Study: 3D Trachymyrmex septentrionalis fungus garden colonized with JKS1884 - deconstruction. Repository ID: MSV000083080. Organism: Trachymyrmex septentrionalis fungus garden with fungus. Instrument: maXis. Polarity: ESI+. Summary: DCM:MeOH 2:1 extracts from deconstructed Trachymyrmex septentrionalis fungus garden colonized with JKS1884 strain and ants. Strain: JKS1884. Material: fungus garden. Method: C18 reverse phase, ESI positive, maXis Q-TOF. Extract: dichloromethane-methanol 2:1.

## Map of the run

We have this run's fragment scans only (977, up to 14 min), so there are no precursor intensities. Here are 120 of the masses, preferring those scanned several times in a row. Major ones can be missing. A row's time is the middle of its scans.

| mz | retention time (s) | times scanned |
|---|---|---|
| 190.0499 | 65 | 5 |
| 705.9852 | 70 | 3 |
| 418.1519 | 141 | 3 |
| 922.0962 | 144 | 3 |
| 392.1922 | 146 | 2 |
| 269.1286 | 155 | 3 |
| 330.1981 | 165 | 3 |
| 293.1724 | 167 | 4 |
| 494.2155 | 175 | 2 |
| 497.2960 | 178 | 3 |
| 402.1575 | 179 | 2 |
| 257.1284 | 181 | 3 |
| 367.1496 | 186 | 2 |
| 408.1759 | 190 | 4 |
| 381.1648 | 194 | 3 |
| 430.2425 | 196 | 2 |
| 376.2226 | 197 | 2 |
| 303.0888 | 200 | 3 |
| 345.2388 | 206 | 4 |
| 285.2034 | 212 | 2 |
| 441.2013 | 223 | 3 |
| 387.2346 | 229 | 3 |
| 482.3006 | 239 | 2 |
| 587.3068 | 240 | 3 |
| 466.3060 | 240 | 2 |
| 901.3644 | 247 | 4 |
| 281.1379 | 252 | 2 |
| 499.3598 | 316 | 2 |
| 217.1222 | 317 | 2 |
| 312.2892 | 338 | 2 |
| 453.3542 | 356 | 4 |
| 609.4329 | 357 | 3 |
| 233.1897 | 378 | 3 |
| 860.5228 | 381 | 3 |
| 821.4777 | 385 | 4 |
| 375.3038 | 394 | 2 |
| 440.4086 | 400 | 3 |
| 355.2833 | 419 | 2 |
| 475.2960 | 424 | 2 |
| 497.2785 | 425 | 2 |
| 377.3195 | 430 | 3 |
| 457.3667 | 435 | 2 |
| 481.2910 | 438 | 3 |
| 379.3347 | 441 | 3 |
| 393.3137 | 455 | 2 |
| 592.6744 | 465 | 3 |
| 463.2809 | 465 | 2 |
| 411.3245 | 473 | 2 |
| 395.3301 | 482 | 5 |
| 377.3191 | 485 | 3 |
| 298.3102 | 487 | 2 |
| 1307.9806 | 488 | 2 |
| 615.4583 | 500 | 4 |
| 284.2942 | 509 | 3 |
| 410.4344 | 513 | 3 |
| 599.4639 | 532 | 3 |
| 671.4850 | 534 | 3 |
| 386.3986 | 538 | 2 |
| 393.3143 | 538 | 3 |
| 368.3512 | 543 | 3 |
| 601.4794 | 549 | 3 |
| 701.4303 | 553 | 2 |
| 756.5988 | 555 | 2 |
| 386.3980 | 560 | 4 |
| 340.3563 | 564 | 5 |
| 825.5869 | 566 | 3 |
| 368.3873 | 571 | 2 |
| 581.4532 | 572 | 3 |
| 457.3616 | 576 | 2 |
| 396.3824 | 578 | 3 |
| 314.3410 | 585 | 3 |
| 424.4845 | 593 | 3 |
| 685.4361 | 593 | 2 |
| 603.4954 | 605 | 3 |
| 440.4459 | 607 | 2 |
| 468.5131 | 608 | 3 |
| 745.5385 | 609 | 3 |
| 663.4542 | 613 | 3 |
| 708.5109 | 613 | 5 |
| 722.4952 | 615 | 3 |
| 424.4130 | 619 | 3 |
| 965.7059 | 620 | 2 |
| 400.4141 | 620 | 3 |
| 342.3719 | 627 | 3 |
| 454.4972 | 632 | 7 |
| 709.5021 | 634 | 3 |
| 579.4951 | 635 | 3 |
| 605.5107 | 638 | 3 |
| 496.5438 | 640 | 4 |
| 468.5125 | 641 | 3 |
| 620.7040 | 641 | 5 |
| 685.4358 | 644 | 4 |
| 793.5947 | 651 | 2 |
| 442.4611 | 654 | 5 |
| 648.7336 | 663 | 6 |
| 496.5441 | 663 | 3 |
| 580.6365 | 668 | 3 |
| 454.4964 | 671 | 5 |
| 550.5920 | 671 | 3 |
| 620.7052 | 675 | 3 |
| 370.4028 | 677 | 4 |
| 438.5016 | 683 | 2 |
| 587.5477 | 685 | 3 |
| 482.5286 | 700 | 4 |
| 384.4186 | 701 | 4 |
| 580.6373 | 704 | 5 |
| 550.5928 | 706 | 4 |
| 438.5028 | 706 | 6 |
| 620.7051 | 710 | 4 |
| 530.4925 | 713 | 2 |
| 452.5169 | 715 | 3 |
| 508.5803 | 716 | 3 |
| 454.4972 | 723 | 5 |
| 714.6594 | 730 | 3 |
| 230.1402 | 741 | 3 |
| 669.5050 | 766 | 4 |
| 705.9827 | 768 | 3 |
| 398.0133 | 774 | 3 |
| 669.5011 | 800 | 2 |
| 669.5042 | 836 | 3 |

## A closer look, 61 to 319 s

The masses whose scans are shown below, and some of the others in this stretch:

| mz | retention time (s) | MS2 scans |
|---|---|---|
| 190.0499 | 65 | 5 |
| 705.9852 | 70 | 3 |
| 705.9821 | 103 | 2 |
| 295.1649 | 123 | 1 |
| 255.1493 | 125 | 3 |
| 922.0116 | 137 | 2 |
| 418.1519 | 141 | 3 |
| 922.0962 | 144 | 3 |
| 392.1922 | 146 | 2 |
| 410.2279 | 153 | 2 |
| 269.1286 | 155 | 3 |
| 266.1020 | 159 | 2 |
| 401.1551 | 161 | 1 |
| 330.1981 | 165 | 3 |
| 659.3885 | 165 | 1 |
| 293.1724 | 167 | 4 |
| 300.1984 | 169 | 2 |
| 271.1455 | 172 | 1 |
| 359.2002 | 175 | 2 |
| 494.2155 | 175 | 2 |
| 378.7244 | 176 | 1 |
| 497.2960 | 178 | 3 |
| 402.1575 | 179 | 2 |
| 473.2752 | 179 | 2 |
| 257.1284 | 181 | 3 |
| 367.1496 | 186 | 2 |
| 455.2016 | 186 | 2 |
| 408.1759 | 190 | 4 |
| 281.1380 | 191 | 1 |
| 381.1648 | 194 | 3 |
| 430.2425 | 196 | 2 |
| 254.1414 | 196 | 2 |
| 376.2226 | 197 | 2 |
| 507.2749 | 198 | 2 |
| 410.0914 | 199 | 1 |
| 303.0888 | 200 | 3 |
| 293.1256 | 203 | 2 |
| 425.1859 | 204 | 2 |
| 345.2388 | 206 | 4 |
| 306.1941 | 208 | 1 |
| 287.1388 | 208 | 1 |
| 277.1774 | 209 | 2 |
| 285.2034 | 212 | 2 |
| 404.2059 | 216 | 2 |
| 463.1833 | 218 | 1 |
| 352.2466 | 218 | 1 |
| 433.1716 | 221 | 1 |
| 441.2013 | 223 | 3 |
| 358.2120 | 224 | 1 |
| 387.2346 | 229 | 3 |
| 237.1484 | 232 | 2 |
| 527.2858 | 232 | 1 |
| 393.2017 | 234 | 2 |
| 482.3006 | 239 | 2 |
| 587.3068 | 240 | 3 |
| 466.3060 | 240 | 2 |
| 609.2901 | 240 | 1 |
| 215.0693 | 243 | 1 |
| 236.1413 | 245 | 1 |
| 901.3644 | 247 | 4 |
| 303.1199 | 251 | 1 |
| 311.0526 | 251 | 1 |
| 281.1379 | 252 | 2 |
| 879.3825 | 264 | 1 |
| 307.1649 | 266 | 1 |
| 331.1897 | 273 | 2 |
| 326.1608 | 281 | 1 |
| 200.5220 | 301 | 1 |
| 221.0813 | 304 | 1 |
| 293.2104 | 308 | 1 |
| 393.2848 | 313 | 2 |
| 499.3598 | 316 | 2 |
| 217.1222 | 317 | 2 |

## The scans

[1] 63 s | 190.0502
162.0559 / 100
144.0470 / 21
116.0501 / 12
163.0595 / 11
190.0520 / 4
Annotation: Mass differences fit CO to 162.0559, C2H2O3 to 116.0501. Ranked ion formulas (unconfirmed): C10H8NO3+, score 0.90. If right, neutral C10H7NO3, [M+H]+. Under C10H8NO3+: fragments: 162.0559 C9H8NO2+, 116.0501 C8H6N+. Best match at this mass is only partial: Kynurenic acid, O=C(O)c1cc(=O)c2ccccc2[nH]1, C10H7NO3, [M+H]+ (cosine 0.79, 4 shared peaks).

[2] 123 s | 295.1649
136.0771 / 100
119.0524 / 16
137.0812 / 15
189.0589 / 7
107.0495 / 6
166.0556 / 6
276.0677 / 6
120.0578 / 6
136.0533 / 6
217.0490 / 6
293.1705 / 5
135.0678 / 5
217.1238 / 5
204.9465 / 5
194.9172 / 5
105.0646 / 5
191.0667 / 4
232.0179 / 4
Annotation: Ion formula C15H23N2O4+; adduct and structure open.

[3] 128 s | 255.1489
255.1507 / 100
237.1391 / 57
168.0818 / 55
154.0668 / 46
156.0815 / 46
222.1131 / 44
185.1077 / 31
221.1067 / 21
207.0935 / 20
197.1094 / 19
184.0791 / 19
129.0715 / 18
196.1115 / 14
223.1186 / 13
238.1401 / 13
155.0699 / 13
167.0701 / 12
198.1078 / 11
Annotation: C16H19N2O+; most likely C16H18N2O as [M+H]+. No structure assigned.

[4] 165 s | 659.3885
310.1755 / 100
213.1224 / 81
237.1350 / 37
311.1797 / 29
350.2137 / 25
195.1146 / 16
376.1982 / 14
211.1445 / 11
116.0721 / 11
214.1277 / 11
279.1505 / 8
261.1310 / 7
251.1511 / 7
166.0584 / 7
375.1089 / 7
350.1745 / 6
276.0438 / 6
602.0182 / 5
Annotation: Tentatively CC(C)CC(NC(=O)C(Cc1cnc[nH]1)NC(=O)C(N)C(C)C)C(=O)N1CCCC1C(=O)N1CCCC1C(=O)N1CCCC1C(=O)O or a related isomer (C32H50N8O7, [M+H]+). Likely class: Polypeptides.
Ranked candidates for C32H50N8O7 [M+H]+: CC(C)CC(NC(=O)C(Cc1cnc[nH]1)NC(=O)C(N)C(C)C)C(=O)N1CCCC1C(=O)N1CCCC1C(=O)N1CCCC1C(=O)O (0.34); CCC(C)C(NC(=O)C(Cc1cnc[nH]1)NC(=O)C(N)C(C)C)C(=O)N1CCCC1C(=O)N1CCCC1C(=O)N1CCCC1C(=O)O (in silico) (0.05); other (0.61)
Peaks: 211.1445: C11H19N2O2+; 213.1224: C8H15N5O2+•; 251.1511: C12H19N4O2+; 261.1310: C8H17N6O4+; 279.1505: C18H19N2O+; 376.1982: C18H26N5O4+

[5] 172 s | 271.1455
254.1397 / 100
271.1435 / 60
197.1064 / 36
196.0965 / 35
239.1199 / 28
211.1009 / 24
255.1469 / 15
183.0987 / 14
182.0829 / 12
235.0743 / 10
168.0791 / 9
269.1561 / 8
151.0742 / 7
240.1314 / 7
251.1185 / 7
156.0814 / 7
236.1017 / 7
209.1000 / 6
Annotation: Mass differences fit CH4O to 239.1199. Fragments with one fitting formula: 156.0814 C11H10N+.

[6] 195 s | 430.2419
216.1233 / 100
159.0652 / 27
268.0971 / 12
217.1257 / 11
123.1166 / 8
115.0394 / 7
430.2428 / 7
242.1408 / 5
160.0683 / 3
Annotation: Likely COC(=O)CCC(=O)OCCN1C(C)(C)CC(OC(=O)CCC(=O)OC)CC1(C)C (C21H35NO8, [M+H]+). Likely class: Carboxylic acids and derivatives.
Ranked candidates for C21H35NO8 [M+H]+: COC(=O)CCC(=O)OCCN1C(C)(C)CC(OC(=O)CCC(=O)OC)CC1(C)C (0.78); other (0.22)
Peaks: 115.0394: C5H7O3+; 123.1166: C9H15+; 159.0652: C7H11O4+; 216.1233: C10H18NO4+; 430.2428: C21H36NO8+ precursor

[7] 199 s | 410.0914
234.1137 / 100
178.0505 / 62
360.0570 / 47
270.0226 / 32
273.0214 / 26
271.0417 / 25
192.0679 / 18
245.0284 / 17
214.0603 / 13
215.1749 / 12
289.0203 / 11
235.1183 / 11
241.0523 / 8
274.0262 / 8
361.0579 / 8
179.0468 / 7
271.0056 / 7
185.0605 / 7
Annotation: Unassigned.

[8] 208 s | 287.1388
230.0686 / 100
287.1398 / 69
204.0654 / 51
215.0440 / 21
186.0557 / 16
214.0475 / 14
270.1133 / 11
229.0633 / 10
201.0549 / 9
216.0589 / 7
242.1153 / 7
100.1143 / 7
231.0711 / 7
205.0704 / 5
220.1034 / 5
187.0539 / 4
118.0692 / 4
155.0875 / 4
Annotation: C16H19N2O3+; most likely C16H18N2O3 as [M+H]+. No structure assigned. This scan alone may not settle the call.
Peaks: 186.0557: C11H8NO2+; 201.0549: C12H9O3+ (C4H10N2 lost); 204.0654: C11H10NO3+ (C5H9N lost); 230.0686: C12H10N2O3+•; 270.1133: C16H16NO3+ (NH3 lost); 287.1398: C16H19N2O3+ precursor

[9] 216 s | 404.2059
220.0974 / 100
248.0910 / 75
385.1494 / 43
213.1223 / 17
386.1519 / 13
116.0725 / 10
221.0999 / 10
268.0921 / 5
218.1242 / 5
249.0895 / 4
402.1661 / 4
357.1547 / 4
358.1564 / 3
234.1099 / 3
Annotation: Tentative composition C22H30NO6+. This scan alone may not settle the call.
Peaks: 220.0974: C12H14NO3+; 248.0910: C13H14NO4+

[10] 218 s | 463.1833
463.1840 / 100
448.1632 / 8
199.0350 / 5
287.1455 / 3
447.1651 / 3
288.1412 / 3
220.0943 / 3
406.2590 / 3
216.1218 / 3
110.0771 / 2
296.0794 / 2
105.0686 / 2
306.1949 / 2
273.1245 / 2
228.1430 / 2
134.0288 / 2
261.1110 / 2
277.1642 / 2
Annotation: Likely Diferuloyl putrescine, COc1cc(C=CC(=O)NCCCCNC(=O)C=Cc2ccc(O)c(OC)c2)ccc1O (C24H28N2O6, [M+Na]+). Likely class: Cinnamic acids and derivatives. Another ion of the same compound would help confirm this.
Peaks: 199.0350: C7H7N2O5+; 216.1218: C8H19NNaO4+; 220.0943: C10H15NNaO3+; 261.1110: C13H18NaO4+; 296.0794: C16H12N2O4+•; 447.1651: C24H26NNaO6+•; 448.1632: C23H25N2NaO6+•

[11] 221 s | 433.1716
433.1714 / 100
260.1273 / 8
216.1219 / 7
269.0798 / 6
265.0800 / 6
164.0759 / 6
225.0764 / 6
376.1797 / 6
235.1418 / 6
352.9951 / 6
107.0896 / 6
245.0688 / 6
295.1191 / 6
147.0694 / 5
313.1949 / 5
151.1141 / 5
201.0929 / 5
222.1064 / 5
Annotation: Tentative composition C23H26N2NaO5+. Another ion of the same compound would help confirm this.
Peaks: 225.0764: C11H13O5+; 235.1418: C11H20N2NaO2+; 245.0688: C14H10N2NaO+; 265.0800: C10H14N2NaO5+; 376.1797: C23H24N2O3+•; 433.1714: C23H26N2NaO5+ precursor

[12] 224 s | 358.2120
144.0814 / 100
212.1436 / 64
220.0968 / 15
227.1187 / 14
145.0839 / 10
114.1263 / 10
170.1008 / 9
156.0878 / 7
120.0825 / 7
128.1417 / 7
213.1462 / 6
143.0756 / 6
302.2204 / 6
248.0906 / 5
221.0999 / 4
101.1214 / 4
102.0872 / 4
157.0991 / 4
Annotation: C20H28N3O3+; most likely C20H27N3O3 as [M+H]+. No structure assigned. Likely class: Indoles and derivatives.
Ranked candidates for C20H27N3O3 [M+H]+: Solitumidine A, C=CC(C)(C)c1[nH]c2ccccc2c1CCNC(=O)CCC(N)C(=O)O (0.10); other (0.90)
Peaks: 144.0814: C10H10N+; 212.1436: C15H18N+; 220.0968: C12H14NO3+; 227.1187: C14H15N2O+

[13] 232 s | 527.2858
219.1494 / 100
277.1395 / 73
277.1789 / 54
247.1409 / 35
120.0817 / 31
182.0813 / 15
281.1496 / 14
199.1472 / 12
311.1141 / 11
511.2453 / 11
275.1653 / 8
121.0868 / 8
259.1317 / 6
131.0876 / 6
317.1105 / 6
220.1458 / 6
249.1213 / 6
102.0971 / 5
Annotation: C28H39N4O6+; most likely C28H38N4O6 as [M+H]+. No structure assigned.
Ranked candidates for C28H38N4O6 [M+H]+: Bilaid B, CC(C)C(NC(=O)C(N)Cc1ccccc1)C(=O)NC(C(=O)NC(Cc1ccc(O)cc1)C(=O)O)C(C)C (0.32); Val-Phe-Val-Tyr, CC(C)C(N)C(=O)NC(Cc1ccccc1)C(=O)NC(C(=O)NC(Cc1ccc(O)cc1)C(=O)O)C(C)C (0.10); other (0.58)
Peaks: 120.0817: C8H10N+; 182.0813: C9H12NO3+; 219.1494: C13H19N2O+; 220.1458: C12H18N3O+; 247.1409: C9H19N4O4+; 275.1653: C17H23O3+; 277.1395: C11H21N2O6+; 281.1496: C14H21N2O4+; 311.1141: C16H15N4O3+

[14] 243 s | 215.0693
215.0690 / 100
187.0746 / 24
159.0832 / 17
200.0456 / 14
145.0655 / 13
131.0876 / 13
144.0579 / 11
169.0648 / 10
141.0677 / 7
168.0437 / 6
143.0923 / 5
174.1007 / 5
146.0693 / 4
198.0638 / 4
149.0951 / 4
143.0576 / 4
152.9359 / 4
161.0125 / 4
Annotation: Mass differences fit CO to 187.0746, CH2O2 to 169.0648.

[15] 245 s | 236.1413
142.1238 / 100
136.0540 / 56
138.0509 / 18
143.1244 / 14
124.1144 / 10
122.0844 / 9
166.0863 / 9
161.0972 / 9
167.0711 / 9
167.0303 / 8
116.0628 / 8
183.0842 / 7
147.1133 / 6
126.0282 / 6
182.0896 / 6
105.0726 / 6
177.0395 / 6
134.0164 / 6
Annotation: Fragments with one fitting formula: 147.1133 C6H15N2O2+, 142.1238 C8H16NO+.

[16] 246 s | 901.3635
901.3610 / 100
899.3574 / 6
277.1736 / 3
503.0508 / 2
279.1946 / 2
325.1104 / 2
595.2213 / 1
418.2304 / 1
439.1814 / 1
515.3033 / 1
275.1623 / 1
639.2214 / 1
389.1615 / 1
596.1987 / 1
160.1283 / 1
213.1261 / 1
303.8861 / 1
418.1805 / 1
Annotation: Tentative composition C48H54N4NaO12+. Another ion of the same compound would help confirm this.
Peaks: 213.1261: C13H18NaO+; 275.1623: C15H24NaO3+; 901.3610: C48H54N4NaO12+ precursor

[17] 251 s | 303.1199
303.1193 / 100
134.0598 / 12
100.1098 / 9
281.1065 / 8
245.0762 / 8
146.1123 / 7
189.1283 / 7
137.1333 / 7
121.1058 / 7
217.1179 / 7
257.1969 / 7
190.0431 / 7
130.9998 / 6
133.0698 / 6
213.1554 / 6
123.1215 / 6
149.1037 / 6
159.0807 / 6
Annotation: Tentative composition C15H20NaO5+.

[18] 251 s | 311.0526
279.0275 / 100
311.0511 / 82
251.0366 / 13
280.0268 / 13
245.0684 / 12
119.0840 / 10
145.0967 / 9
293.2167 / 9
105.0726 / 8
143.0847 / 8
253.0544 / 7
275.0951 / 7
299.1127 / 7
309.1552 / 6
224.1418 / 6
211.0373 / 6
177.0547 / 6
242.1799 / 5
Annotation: Tentative composition C15H12NaO6+.
Peaks: 177.0547: C10H9O3+; 211.0373: C11H8NaO3+; 279.0275: C14H8NaO5+ (CH4O lost); 311.0511: C15H12NaO6+ precursor

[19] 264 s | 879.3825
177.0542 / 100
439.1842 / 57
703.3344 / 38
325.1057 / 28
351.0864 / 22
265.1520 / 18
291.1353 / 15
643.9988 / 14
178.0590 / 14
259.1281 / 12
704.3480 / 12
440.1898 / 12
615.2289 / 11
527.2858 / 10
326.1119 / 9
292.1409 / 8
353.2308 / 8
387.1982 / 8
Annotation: Tentative composition C48H55N4O12+.
Peaks: 177.0542: C10H9O3+; 259.1281: C11H19N2O5+; 265.1520: C9H21N4O5+; 291.1353: C15H19N2O4+; 292.1409: C12H22NO7+; 325.1057: C17H15N3O4+•; 615.2289: C29H35N4O11+; 703.3344: C38H47N4O9+

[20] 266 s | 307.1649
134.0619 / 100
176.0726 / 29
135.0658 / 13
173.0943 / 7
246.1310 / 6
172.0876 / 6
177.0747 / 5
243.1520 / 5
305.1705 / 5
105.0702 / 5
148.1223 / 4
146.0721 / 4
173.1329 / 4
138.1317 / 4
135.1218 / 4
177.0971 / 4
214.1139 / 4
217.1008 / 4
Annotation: Tentative composition C16H23N2O4+. Much of the strong signal is not assigned to this ion.

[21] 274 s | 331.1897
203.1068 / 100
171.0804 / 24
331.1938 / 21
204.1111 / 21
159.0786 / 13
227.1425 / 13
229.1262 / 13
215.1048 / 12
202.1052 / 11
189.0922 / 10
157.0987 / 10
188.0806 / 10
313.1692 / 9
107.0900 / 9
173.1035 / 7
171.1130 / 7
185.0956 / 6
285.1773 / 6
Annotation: C20H27O4+; most likely C20H26O4 as [M+H]+. No structure assigned.
Peaks: 171.0804: C12H11O+; 185.0956: C13H13O+; 189.0922: C12H13O2+; 203.1068: C13H15O2+; 227.1425: C16H19O+; 331.1938: C20H27O4+ precursor

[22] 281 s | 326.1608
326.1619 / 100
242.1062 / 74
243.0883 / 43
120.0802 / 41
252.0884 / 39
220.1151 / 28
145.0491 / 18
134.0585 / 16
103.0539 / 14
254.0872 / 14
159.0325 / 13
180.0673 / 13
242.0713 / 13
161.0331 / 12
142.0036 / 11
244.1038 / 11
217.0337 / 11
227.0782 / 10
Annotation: Tentative composition C17H20N5O2+.
Peaks: 103.0539: C8H7+; 120.0802: C8H10N+; 134.0585: C6H6N4+•; 159.0325: C9H5NO2+•; 242.1062: C14H14N2O2+•; 243.0883: C12H11N4O2+ (C5H9N lost); 252.0884: C13H10N5O+ (C4H10O lost); 326.1619: C17H20N5O2+ precursor

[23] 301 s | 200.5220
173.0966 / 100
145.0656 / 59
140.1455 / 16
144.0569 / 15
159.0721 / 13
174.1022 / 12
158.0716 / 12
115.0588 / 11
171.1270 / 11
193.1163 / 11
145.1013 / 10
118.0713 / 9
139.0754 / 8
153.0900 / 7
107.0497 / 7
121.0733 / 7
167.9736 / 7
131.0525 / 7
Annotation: Unassigned.

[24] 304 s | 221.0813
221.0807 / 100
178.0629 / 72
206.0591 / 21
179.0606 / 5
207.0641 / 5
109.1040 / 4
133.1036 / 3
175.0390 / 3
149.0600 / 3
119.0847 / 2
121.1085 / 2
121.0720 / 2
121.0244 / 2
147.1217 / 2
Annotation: C12H13O4+; most likely C12H12O4 as [M+H]+. No structure assigned. This scan alone may not settle the call.
Peaks: 175.0390: C10H7O3+ (C2H6O lost); 178.0629: C10H10O3+•; 221.0807: C12H13O4+ precursor

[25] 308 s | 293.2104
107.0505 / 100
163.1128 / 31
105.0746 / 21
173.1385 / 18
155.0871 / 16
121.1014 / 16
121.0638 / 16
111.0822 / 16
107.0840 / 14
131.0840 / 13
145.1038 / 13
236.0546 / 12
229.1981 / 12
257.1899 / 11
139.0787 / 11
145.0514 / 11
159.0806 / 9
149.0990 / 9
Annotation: Tentative composition C18H29O3+.

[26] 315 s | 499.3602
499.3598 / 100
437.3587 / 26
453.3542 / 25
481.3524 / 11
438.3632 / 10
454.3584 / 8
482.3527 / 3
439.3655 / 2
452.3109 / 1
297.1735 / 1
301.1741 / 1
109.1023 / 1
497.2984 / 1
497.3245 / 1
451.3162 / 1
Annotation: C26H52NaO7+; most likely C26H52O7 as [M+Na]+. No structure assigned.
Peaks: 437.3587: C25H50NaO4+ (CH2O3 lost); 453.3542: C25H50NaO5+ (CH2O2 lost); 481.3524: C26H50NaO6+ (H2O lost); 499.3598: C26H52NaO7+ precursor

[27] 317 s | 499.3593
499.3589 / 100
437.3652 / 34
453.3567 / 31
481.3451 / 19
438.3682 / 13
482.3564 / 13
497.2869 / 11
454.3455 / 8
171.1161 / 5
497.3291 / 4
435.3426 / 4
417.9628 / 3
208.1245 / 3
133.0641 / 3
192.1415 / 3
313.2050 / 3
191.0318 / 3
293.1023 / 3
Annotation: Tentative composition C26H52NaO7+. This scan alone may not settle the call.

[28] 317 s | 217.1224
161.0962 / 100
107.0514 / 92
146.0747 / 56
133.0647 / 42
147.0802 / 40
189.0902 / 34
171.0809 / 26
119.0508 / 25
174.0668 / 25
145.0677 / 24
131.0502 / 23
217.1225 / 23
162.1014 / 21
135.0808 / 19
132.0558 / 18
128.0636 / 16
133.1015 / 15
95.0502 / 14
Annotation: Ion formula C14H17O2+; adduct and structure open. This scan alone may not settle the call.

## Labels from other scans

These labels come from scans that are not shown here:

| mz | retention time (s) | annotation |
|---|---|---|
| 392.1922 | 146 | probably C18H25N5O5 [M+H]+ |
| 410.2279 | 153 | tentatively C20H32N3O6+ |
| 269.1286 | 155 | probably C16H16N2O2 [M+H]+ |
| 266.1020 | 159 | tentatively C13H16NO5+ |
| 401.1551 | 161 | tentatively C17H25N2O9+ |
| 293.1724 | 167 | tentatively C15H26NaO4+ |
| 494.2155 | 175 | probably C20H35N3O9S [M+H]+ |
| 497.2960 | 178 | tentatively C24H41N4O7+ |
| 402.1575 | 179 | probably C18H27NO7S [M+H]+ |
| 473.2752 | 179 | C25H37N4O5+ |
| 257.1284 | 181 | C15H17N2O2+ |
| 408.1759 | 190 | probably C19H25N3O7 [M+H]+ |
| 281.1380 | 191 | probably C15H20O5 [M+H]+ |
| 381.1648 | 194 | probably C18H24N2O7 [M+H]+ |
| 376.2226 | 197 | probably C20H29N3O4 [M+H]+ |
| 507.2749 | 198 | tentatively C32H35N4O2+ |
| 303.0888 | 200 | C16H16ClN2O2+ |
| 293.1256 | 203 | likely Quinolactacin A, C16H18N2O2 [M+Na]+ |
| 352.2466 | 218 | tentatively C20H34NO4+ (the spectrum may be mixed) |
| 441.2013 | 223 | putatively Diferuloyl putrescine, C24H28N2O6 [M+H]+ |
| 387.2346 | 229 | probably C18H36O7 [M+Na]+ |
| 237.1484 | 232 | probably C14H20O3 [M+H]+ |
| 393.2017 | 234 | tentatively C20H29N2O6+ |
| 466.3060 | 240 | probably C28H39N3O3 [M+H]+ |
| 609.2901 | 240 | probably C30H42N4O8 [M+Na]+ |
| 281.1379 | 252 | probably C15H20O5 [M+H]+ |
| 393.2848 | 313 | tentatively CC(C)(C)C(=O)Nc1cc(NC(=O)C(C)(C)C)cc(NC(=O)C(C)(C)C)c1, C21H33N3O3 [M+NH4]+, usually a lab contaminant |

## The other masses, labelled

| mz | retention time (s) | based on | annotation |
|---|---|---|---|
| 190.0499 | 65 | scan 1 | unlabelled |
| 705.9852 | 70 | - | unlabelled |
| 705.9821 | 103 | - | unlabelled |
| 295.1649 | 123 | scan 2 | probably C15H23N2O4+ |
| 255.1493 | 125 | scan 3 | probably C16H18N2O [M+H]+ |
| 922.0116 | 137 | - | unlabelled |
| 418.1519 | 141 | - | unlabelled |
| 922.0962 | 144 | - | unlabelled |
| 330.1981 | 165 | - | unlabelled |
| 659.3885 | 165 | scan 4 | tentatively CC(C)CC(NC(=O)C(Cc1cnc[nH]1)NC(=O)C(N)C(C)C)C(=O)N1CCCC1C(=O)N1CCCC1C(=O)N1CCCC1C(=O)O or an isomer, C32H50N8O7 [M+H]+ |
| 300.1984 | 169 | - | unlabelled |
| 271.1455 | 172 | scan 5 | unlabelled |
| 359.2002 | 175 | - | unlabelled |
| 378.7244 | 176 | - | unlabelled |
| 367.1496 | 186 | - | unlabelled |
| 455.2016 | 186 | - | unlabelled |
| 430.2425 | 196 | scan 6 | likely COC(=O)CCC(=O)OCCN1C(C)(C)CC(OC(=O)CCC(=O)OC)CC1(C)C, C21H35NO8 [M+H]+, usually a lab contaminant |
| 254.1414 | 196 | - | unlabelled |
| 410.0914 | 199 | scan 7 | unlabelled |
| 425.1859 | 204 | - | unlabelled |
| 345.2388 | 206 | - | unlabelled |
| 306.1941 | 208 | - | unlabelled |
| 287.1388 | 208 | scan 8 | probably C16H18N2O3 [M+H]+ |
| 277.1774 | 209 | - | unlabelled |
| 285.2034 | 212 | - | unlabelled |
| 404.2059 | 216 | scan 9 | tentatively C22H30NO6+ |
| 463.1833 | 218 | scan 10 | likely Diferuloyl putrescine, C24H28N2O6 [M+Na]+ |
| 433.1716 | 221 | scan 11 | tentatively C23H26N2NaO5+ |
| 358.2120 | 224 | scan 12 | probably C20H27N3O3 [M+H]+ |
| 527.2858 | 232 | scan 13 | probably C28H38N4O6 [M+H]+ |
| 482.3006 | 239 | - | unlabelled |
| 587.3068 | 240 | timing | probably [M+H]+ of the molecule that gives 609.2901 (C30H42N4O8) |
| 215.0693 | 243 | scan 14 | unlabelled |
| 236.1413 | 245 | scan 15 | unlabelled |
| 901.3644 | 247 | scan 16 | tentatively C48H54N4NaO12+ |
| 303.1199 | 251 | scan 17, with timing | probably [M+Na]+ of the molecule that gives 281.1379 (C15H20O5) |
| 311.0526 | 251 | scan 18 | tentatively C15H12NaO6+ |
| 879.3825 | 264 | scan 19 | tentatively C48H55N4O12+ |
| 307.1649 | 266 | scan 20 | tentatively C16H23N2O4+ (the spectrum may be mixed) |
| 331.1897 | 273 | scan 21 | probably C20H26O4 [M+H]+ |
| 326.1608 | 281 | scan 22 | tentatively C17H20N5O2+ |
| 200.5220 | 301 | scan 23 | unlabelled |
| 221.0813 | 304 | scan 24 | probably C12H12O4 [M+H]+ |
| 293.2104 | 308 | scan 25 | tentatively C18H29O3+ |
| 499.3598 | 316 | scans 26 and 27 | probably C26H52O7 [M+Na]+ |
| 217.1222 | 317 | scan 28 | probably C14H17O2+ |

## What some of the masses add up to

- At 240 s, 2 masses probably come from one molecule, C30H42N4O8: 609.2901 [M+Na]+ and 587.3068 [M+H]+.
- At 252 s, 2 masses probably come from one molecule, C15H20O5: 281.1379 [M+H]+ and 303.1199 [M+Na]+.